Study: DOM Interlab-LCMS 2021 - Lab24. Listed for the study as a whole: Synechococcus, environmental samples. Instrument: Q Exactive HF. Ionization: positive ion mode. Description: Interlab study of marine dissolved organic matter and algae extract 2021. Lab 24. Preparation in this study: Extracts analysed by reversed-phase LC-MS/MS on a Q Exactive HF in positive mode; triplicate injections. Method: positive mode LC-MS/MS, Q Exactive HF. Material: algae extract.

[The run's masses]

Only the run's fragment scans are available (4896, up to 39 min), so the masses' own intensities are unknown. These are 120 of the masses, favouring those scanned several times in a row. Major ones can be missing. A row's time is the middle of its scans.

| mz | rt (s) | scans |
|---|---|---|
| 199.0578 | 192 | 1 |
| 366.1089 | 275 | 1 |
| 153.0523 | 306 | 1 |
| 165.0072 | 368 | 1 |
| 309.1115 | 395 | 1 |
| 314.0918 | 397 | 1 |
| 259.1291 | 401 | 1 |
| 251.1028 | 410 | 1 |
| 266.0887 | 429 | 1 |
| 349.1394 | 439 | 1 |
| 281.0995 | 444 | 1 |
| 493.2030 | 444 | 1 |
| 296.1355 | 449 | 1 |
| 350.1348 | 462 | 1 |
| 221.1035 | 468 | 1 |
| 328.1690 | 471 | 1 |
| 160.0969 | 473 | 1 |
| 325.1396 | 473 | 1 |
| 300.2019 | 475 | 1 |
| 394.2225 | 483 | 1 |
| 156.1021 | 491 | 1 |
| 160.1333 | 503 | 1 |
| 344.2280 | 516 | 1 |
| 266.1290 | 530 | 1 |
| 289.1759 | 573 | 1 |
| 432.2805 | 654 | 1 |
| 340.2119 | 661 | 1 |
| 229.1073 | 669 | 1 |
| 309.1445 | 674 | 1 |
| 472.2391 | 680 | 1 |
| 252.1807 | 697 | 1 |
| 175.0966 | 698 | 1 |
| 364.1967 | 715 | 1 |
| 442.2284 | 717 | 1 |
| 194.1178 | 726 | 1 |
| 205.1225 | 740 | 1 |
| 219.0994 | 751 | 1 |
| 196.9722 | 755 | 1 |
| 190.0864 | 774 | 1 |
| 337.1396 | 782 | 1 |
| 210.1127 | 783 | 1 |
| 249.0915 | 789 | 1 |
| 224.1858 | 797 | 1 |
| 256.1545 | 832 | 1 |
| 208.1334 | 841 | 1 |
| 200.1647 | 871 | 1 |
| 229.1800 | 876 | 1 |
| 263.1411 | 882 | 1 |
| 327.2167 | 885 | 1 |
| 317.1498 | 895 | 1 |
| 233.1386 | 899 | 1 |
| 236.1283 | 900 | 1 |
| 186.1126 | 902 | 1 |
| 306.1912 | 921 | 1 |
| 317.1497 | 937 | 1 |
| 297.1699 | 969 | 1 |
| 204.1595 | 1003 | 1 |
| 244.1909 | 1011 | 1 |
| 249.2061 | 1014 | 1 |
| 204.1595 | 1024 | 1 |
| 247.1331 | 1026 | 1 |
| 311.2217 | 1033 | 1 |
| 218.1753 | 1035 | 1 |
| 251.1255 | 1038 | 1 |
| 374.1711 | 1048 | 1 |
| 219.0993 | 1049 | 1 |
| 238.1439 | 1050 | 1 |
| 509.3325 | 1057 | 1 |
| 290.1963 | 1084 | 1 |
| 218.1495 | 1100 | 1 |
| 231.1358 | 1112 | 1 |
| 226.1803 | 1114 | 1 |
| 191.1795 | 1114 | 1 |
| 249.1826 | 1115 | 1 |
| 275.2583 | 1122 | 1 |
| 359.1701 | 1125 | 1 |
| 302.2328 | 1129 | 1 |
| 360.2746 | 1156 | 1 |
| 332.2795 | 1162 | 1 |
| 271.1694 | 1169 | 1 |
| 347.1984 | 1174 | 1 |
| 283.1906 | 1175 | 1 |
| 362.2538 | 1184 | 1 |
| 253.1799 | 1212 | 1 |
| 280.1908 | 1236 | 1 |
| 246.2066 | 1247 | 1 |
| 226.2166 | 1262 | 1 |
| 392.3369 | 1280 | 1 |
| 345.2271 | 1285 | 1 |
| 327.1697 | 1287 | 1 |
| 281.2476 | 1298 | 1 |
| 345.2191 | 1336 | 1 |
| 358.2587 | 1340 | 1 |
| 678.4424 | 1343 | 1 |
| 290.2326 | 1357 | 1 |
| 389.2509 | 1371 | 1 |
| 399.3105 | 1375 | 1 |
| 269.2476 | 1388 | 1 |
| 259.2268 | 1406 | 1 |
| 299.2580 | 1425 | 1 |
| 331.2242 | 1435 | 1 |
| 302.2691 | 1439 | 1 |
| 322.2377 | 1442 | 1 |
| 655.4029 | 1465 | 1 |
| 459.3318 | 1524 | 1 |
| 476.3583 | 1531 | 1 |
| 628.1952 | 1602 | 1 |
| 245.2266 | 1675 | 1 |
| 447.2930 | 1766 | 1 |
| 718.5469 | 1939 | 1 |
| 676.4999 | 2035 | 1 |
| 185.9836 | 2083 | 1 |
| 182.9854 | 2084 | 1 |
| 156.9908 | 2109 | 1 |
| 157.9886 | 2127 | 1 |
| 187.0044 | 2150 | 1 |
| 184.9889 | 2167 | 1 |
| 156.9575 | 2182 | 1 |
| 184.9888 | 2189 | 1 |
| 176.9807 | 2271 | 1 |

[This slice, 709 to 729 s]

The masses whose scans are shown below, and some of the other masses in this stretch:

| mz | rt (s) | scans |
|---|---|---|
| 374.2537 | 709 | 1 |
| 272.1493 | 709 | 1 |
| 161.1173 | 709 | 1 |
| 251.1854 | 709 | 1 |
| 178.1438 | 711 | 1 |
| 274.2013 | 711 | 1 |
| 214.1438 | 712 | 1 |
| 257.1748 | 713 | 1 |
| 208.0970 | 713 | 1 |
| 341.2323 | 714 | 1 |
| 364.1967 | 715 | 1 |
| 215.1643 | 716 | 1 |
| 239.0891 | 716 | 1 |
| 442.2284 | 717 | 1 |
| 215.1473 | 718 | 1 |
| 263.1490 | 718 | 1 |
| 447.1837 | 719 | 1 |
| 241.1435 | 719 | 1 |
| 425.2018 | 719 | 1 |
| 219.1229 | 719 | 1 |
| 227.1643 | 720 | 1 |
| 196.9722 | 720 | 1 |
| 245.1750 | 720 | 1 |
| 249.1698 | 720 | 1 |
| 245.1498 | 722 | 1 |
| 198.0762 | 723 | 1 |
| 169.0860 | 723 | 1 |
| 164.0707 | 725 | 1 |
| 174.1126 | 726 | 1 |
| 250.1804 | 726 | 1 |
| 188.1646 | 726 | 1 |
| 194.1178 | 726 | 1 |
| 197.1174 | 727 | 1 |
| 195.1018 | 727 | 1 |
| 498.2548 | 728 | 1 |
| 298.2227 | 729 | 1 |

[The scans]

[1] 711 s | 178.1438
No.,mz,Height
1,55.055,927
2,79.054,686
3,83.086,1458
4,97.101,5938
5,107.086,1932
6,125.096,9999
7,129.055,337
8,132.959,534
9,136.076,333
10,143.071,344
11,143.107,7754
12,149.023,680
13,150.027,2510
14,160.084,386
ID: The ion is C8H20NO3+.
Fragment ions: m/z 55.055 C4H7+; m/z 79.054 C6H7+; m/z 83.086 C6H11+; m/z 97.101 C7H13+; m/z 107.086 C8H11+; m/z 125.096 C8H13O+; m/z 143.107 C8H15O2+

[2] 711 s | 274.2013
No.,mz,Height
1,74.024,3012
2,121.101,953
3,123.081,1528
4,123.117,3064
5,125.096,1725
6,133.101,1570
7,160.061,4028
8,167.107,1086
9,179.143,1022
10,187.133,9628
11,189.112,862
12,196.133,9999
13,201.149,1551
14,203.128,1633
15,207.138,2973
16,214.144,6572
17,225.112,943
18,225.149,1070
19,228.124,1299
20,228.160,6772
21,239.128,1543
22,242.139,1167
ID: Ion formula probably C14H28NO4+.
Fragment ions: m/z 123.081 C8H11O+; m/z 123.117 C9H15+; m/z 125.096 C8H13O+; m/z 133.101 C10H13+; m/z 160.061 C6H10NO4+; m/z 179.143 C12H19O+; m/z 187.133 C10H19O3+; m/z 189.112 C9H17O4+; m/z 196.133 C11H18NO2+; m/z 201.149 C11H21O3+; m/z 203.128 C10H19O4+; m/z 207.138 C13H19O2+; m/z 214.144 C11H20NO3+; m/z 225.149 C13H21O3+; m/z 228.160 C12H22NO3+

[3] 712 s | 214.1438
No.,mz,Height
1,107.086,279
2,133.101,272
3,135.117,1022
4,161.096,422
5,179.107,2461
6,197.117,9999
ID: The ion is C11H20NO3+.
Fragment ions: m/z 135.117 C10H15+; m/z 161.096 C11H13O+; m/z 179.107 C11H15O2+; m/z 197.117 C11H17O3+

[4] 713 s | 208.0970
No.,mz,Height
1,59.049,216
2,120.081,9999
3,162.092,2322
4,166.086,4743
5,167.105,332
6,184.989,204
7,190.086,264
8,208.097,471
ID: Neutral formula C11H13NO3 ([M+H]+); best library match N-acetylphenylalanine, SMILES CC(=O)NC(Cc1ccccc1)C(=O)O.
Fragment ions: m/z 120.081 C8H10N+ phenylalanine immonium; m/z 162.092 C10H12NO+; m/z 166.086 C9H12NO2+; m/z 190.086 C11H12NO2+; m/z 208.097 C11H14NO3+ precursor

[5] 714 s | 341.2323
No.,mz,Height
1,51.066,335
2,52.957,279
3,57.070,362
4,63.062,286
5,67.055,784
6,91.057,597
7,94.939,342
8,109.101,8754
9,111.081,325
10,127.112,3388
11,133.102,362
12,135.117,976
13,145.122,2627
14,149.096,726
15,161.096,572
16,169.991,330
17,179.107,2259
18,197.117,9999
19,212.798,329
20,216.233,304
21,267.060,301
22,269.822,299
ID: Ion C19H33O5+, likely [M+H]+ of C19H32O5; structure open.
Fragment ions: m/z 67.055 C5H7+; m/z 109.101 C8H13+; m/z 127.112 C8H15O+; m/z 135.117 C10H15+; m/z 145.122 C8H17O2+; m/z 149.096 C10H13O+; m/z 161.096 C11H13O+; m/z 179.107 C11H15O2+; m/z 197.117 C11H17O3+

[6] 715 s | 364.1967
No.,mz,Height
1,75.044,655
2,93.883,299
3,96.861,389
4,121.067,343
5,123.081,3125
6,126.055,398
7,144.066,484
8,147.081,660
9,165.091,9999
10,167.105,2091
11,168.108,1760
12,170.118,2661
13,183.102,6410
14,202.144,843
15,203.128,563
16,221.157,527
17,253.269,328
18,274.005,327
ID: The ion is C16H30NO8+.
Fragment ions: m/z 75.044 C3H7O2+; m/z 123.081 C8H11O+; m/z 147.081 C10H11O+; m/z 165.091 C10H13O2+; m/z 170.118 C9H16NO2+; m/z 183.102 C10H15O3+; m/z 202.144 C10H20NO3+; m/z 203.128 C10H19O4+

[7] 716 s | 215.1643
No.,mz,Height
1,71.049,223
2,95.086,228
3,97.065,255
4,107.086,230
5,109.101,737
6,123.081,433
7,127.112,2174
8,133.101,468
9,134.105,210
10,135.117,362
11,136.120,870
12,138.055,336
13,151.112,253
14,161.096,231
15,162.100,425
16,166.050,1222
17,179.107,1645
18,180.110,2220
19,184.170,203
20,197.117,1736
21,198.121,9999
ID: The ion is C12H23O3+. This scan alone may not settle the call. Some main peaks are unassigned, so the spectrum may be mixed.

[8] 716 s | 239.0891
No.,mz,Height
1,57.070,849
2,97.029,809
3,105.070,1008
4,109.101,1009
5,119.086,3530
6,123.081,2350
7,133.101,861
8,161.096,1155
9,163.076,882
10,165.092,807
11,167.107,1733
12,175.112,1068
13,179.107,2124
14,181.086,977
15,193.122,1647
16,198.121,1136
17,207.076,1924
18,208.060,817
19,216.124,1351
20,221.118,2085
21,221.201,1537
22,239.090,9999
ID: The ion is C10H16NaO5+. This ion alone may not settle the call.
Fragment ions: m/z 57.070 C4H9+; m/z 97.029 C5H5O2+; m/z 105.070 C8H9+; m/z 109.101 C8H13+; m/z 119.086 C9H11+; m/z 123.081 C8H11O+; m/z 163.076 C10H11O2+; m/z 165.092 C10H13O2+; m/z 181.086 C10H13O3+; m/z 239.090 C10H16NaO5+ precursor

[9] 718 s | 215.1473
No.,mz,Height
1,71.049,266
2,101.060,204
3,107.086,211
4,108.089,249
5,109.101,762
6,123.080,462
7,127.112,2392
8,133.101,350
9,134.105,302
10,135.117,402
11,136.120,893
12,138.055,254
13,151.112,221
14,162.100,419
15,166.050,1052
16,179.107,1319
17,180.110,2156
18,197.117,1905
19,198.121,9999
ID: The ion is C11H20NO3+. What was isolated is the M+1 isotope of that ion.

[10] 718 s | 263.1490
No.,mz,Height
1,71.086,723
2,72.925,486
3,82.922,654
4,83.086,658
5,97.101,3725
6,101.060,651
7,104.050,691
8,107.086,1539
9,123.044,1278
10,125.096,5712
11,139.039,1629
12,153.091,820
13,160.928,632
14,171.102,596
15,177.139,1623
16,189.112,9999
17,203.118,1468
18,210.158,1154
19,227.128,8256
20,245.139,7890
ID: Ion C12H23O6+, likely [M+H]+ of C12H22O6; structure open. Likely class: Hydroxy acids and derivatives.
Fragment ions: m/z 71.086 C5H11+; m/z 83.086 C6H11+; m/z 97.101 C7H13+; m/z 101.060 C5H9O2+; m/z 107.086 C8H11+; m/z 123.044 C7H7O2+; m/z 125.096 C8H13O+; m/z 139.039 C7H7O3+; m/z 153.091 C9H13O2+; m/z 171.102 C9H15O3+; m/z 189.112 C9H17O4+; m/z 227.128 C12H19O4+; m/z 245.139 C12H21O5+

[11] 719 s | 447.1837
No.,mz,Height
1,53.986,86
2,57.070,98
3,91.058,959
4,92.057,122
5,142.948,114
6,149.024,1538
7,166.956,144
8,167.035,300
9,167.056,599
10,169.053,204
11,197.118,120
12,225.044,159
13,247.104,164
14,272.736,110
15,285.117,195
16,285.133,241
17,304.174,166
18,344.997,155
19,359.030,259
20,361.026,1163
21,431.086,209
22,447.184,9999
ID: The ion is C18H32NaO11+. This ion alone may not settle the call.

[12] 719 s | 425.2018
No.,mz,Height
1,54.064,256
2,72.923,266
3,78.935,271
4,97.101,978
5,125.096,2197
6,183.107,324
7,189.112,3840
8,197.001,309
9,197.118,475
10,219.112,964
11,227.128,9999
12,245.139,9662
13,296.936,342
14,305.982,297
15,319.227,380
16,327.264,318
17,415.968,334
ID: Tentatively the lipid MGMG 9:1;O2 (C18H32O11, [M+H]+).
Fragment ions: m/z 97.101 C7H13+; m/z 125.096 C8H13O+; m/z 189.112 C9H17O4+; m/z 197.118 C11H17O3+; m/z 227.128 C12H19O4+; m/z 245.139 C12H21O5+

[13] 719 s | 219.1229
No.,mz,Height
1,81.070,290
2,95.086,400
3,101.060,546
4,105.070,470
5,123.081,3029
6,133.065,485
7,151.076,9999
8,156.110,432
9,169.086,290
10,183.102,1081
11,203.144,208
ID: Ion C10H19O5+, likely [M+H]+ of C10H18O5; structure open.
Fragment ions: m/z 95.086 C7H11+; m/z 101.060 C5H9O2+; m/z 105.070 C8H9+; m/z 123.081 C8H11O+; m/z 133.065 C9H9O+; m/z 151.076 C9H11O2+; m/z 183.102 C10H15O3+

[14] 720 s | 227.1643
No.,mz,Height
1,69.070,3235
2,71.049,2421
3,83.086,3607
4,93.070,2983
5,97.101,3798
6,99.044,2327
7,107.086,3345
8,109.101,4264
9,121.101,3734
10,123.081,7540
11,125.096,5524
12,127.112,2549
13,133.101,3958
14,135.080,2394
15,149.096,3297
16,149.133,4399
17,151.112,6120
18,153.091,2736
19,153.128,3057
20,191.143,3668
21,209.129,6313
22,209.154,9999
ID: Ion C13H23O3+, likely [M+H]+ of C13H22O3; structure open.
Fragment ions: m/z 69.070 C5H9+; m/z 71.049 C4H7O+; m/z 83.086 C6H11+; m/z 93.070 C7H9+; m/z 97.101 C7H13+; m/z 99.044 C5H7O2+; m/z 107.086 C8H11+; m/z 109.101 C8H13+; m/z 123.081 C8H11O+; m/z 125.096 C8H13O+; m/z 127.112 C8H15O+; m/z 133.101 C10H13+; m/z 149.096 C10H13O+; m/z 149.133 C11H17+; m/z 151.112 C10H15O+; m/z 153.091 C9H13O2+; m/z 153.128 C10H17O+; m/z 191.143 C13H19O+; m/z 209.154 C13H21O2+

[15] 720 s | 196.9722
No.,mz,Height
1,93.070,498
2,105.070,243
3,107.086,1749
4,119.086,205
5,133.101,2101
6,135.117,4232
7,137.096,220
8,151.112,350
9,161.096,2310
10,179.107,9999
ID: No confident formula. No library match.

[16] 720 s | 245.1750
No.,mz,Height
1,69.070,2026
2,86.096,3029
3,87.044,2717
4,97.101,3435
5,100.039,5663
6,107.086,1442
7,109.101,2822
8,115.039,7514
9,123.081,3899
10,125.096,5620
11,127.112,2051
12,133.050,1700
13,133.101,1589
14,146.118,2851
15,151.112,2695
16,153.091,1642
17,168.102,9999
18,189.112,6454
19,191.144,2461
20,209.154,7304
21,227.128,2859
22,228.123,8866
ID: Losses from the precursor: 2 H2O to 209.154, 3 H2O to 191.144, C4H8 to 189.112. By mass alone: 133.050 C5H9O4+, 127.112 C8H15O+, 125.096 C8H13O+, 115.039 C5H7O3+, 109.101 C8H13+, 97.101 C7H13+, 87.044 C4H7O2+, 86.096 C5H12N+, 69.070 C5H9+. Possible markers: 86.096 (leucine or isoleucine immonium). No confident formula. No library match.

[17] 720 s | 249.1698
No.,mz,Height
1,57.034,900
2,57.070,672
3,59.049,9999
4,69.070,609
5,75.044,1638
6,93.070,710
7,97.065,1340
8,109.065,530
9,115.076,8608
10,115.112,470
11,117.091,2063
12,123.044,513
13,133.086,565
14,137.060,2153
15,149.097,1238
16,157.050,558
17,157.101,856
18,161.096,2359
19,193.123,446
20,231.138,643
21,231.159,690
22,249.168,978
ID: Ion C12H25O5+, likely [M+H]+ of C12H24O5; structure open. Likely class: Organooxygen compounds.
Fragment ions: m/z 57.034 C3H5O+; m/z 57.070 C4H9+; m/z 59.049 C3H7O+; m/z 69.070 C5H9+; m/z 75.044 C3H7O2+; m/z 93.070 C7H9+; m/z 97.065 C6H9O+; m/z 109.065 C7H9O+; m/z 115.076 C6H11O2+; m/z 115.112 C7H15O+; m/z 117.091 C6H13O2+; m/z 123.044 C7H7O2+; m/z 133.086 C6H13O3+; m/z 149.097 C10H13O+; m/z 161.096 C11H13O+; m/z 231.159 C12H23O4+; m/z 249.168 C12H25O5+ precursor
Structure candidates for C12H24O5 [M+H]+, most likely first: 2-[2-[2-(oxiran-2-ylmethoxy)propoxy]propoxy]propan-1-ol, CC(CO)OCC(C)OCC(C)OCC1CO1 (8%); CC(O)COC(C)COC(C)COCC1CO1 (7%); something else (85%)

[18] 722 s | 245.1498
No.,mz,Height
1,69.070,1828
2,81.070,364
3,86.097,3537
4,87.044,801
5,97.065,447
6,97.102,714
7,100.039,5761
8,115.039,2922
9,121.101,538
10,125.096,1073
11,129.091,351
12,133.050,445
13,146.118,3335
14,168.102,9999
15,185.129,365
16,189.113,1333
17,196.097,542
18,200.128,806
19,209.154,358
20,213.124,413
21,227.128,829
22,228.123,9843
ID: Ion C11H21N2O4+, likely [M+H]+ of C11H20N2O4; structure open.
Fragment ions: m/z 69.070 C5H9+; m/z 86.097 C5H12N+; m/z 87.044 C4H7O2+; m/z 97.065 C6H9O+; m/z 97.102 C7H13+; m/z 100.039 C4H6NO2+; m/z 115.039 C5H7O3+; m/z 125.096 C8H13O+; m/z 133.050 C5H9O4+; m/z 146.118 C7H16NO2+; m/z 168.102 C9H14NO2+; m/z 189.113 C9H17O4+; m/z 196.097 C10H14NO3+; m/z 200.128 C10H18NO3+; m/z 213.124 C10H17N2O3+; m/z 228.123 C11H18NO4+

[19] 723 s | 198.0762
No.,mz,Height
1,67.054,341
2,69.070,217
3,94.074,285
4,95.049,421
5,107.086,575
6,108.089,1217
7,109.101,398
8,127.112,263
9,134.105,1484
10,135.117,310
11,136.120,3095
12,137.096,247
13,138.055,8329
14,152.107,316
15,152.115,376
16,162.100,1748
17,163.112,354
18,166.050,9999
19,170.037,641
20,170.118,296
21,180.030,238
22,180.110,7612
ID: Ion C9H12NO4+, likely [M+H]+ of C9H11NO4; structure open.
Fragment ions: m/z 95.049 C6H7O+; m/z 107.086 C8H11+; m/z 138.055 C7H8NO2+; m/z 166.050 C8H8NO3+

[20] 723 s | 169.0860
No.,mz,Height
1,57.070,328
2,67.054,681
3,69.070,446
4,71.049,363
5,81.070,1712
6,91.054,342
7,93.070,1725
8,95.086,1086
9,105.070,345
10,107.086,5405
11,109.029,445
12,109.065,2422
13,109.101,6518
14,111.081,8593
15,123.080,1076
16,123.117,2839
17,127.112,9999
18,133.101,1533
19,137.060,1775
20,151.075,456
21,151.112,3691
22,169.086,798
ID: Ion C9H13O3+, likely [M+H]+ of C9H12O3; structure open.
Fragment ions: m/z 67.054 C5H7+; m/z 69.070 C5H9+; m/z 81.070 C6H9+; m/z 93.070 C7H9+; m/z 95.086 C7H11+; m/z 107.086 C8H11+; m/z 109.029 C6H5O2+; m/z 109.065 C7H9O+; m/z 111.081 C7H11O+; m/z 123.080 C8H11O+; m/z 137.060 C8H9O2+; m/z 151.075 C9H11O2+; m/z 169.086 C9H13O3+ precursor

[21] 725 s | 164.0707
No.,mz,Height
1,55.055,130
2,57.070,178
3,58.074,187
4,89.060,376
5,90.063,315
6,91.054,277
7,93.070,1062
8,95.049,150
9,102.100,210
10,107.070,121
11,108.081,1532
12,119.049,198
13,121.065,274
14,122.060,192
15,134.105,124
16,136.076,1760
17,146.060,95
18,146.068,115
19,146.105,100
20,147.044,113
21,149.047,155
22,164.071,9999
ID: Ion C9H10NO2+, likely [M+H]+ of C9H9NO2; structure open.
Fragment ions: m/z 55.055 C4H7+; m/z 91.054 C7H7+; m/z 93.070 C7H9+; m/z 95.049 C6H7O+; m/z 108.081 C7H10N+; m/z 119.049 C8H7O+; m/z 121.065 C8H9O+; m/z 122.060 C7H8NO+; m/z 136.076 C8H10NO+; m/z 146.060 C9H8NO+; m/z 147.044 C9H7O2+; m/z 164.071 C9H10NO2+ precursor

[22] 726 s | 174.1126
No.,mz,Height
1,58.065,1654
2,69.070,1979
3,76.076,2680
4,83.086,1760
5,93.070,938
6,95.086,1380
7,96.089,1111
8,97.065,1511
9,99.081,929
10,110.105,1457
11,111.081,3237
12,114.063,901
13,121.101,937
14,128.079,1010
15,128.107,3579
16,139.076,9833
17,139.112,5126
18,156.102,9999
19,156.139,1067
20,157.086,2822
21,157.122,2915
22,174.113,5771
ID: The ion is C8H16NO3+.
Fragment ions: m/z 69.070 C5H9+; m/z 83.086 C6H11+; m/z 93.070 C7H9+; m/z 95.086 C7H11+; m/z 97.065 C6H9O+; m/z 99.081 C6H11O+; m/z 111.081 C7H11O+; m/z 139.076 C8H11O2+; m/z 156.102 C8H14NO2+; m/z 157.086 C8H13O3+; m/z 174.113 C8H16NO3+ precursor

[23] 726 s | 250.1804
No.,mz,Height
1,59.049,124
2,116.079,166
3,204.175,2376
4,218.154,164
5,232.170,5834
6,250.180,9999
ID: Ion C15H24NO2+, likely [M+H]+ of C15H23NO2; structure open.
Fragment ions: m/z 204.175 C14H22N+; m/z 232.170 C15H22NO+; m/z 250.180 C15H24NO2+ precursor
Structure candidates for C15H23NO2 [M+H]+, most likely first: 10-pyridin-3-yldecanoic acid, O=C(O)CCCCCCCCCc1cccnc1 (8%); 10-pyridin-2-yldecanoic acid, O=C(O)CCCCCCCCCc1ccccn1 (4%); something else (88%)

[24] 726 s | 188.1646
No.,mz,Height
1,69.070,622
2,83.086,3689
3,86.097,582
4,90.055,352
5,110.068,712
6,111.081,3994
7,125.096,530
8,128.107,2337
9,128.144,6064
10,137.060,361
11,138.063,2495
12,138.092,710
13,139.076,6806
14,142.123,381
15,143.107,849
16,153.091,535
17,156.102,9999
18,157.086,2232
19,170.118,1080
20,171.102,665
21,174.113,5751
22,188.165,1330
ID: Ion C10H22NO2+, likely [M+H]+ of C10H21NO2; structure open. Some main peaks are unassigned, so the spectrum may be mixed.

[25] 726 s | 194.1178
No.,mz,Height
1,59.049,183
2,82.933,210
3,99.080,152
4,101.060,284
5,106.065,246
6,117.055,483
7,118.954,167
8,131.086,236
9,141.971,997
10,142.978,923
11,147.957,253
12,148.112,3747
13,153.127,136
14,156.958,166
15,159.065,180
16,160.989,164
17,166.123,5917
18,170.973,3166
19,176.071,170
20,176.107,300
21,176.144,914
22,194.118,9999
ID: Ion C11H16NO2+, likely [M+H]+ of C11H15NO2; structure open.
Fragment ions: m/z 101.060 C5H9O2+; m/z 106.065 C7H8N+; m/z 148.112 C10H14N+; m/z 166.123 C10H16NO+; m/z 176.107 C11H14NO+; m/z 194.118 C11H16NO2+ precursor

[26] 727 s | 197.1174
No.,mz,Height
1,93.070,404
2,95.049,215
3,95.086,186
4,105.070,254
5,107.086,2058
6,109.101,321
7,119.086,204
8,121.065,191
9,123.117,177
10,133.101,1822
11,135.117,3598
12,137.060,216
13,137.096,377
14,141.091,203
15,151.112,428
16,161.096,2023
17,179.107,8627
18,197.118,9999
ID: Putatively Loliolide (C11H16O3, [M+H]+): C12=CC(=O)OC1(C)CC(O)CC2(C)C No standard was run, so an isomer is possible.
Fragment ions: m/z 93.070 C7H9+; m/z 95.049 C6H7O+; m/z 95.086 C7H11+; m/z 105.070 C8H9+; m/z 107.086 C8H11+; m/z 109.101 C8H13+; m/z 119.086 C9H11+; m/z 121.065 C8H9O+; m/z 123.117 C9H15+; m/z 133.101 C10H13+; m/z 135.117 C10H15+; m/z 137.060 C8H9O2+; m/z 137.096 C9H13O+; m/z 151.112 C10H15O+; m/z 161.096 C11H13O+; m/z 179.107 C11H15O2+; m/z 197.118 C11H17O3+ precursor

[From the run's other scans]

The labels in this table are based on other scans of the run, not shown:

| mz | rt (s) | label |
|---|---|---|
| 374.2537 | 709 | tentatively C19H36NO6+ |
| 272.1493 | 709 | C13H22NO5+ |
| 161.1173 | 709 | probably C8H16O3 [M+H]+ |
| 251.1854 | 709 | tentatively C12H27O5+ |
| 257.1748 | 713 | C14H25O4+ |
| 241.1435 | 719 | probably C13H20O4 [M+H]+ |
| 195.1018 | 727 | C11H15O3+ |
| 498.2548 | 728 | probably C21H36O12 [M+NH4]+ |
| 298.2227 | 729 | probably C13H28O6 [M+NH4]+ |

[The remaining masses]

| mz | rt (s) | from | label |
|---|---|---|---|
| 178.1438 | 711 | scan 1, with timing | probably [M+NH4]+ of the molecule that gives 161.1173 (C8H16O3) |
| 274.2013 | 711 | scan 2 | tentatively C14H28NO4+ |
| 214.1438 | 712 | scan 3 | C11H20NO3+ |
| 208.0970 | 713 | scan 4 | putatively N-acetylphenylalanine, C11H13NO3 [M+H]+ |
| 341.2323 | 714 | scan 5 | probably C19H32O5 [M+H]+ |
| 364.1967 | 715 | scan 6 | C16H30NO8+ |
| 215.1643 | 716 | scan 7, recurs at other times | probably C12H23O3+ (the spectrum may be mixed) (perhaps background, or a peak's tail) |
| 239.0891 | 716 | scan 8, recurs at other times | probably C10H16NaO5+ (perhaps background, or a peak's tail) |
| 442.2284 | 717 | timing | probably [M+NH4]+ of the molecule that gives 425.2018 (tentatively MGMG 9:1;O2) |
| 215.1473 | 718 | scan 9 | perhaps an isotope peak of C11H20NO3+ |
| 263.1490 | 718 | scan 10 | probably C12H22O6 [M+H]+ |
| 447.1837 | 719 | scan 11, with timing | probably [M+Na]+ of the molecule that gives 425.2018 (tentatively MGMG 9:1;O2) |
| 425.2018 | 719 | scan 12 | tentatively MGMG 9:1;O2, C18H32O11 [M+H]+ |
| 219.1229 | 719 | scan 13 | probably C10H18O5 [M+H]+ |
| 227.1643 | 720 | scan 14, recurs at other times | probably C13H22O3 [M+H]+ (perhaps background, or a peak's tail) |
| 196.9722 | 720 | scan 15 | not assigned |
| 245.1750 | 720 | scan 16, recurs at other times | not assigned (perhaps background, or a peak's tail) |
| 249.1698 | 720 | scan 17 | probably C12H24O5 [M+H]+ |
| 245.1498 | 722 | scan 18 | probably C11H20N2O4 [M+H]+ |
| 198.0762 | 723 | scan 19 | probably C9H11NO4 [M+H]+ |
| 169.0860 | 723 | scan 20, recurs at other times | probably C9H12O3 [M+H]+ (perhaps background, or a peak's tail) |
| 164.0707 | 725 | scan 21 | probably C9H9NO2 [M+H]+ |
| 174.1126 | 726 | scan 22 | C8H16NO3+ |
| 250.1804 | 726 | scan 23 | probably C15H23NO2 [M+H]+ |
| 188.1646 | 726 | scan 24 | probably C10H21NO2 [M+H]+ (the spectrum may be mixed) |
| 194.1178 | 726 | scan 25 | probably C11H15NO2 [M+H]+ |
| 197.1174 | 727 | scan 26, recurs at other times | putatively Loliolide, C11H16O3 [M+H]+ (perhaps background, or a peak's tail) |

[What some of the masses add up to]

- At 709 s, 2 masses probably come from one molecule, C8H16O3: 161.1173 [M+H]+ and 178.1438 [M+NH4]+.
- At 719 s, 3 masses probably come from one molecule, tentatively MGMG 9:1;O2 (C18H32O11): 425.2018 [M+H]+, 447.1837 [M+Na]+ and 442.2284 [M+NH4]+.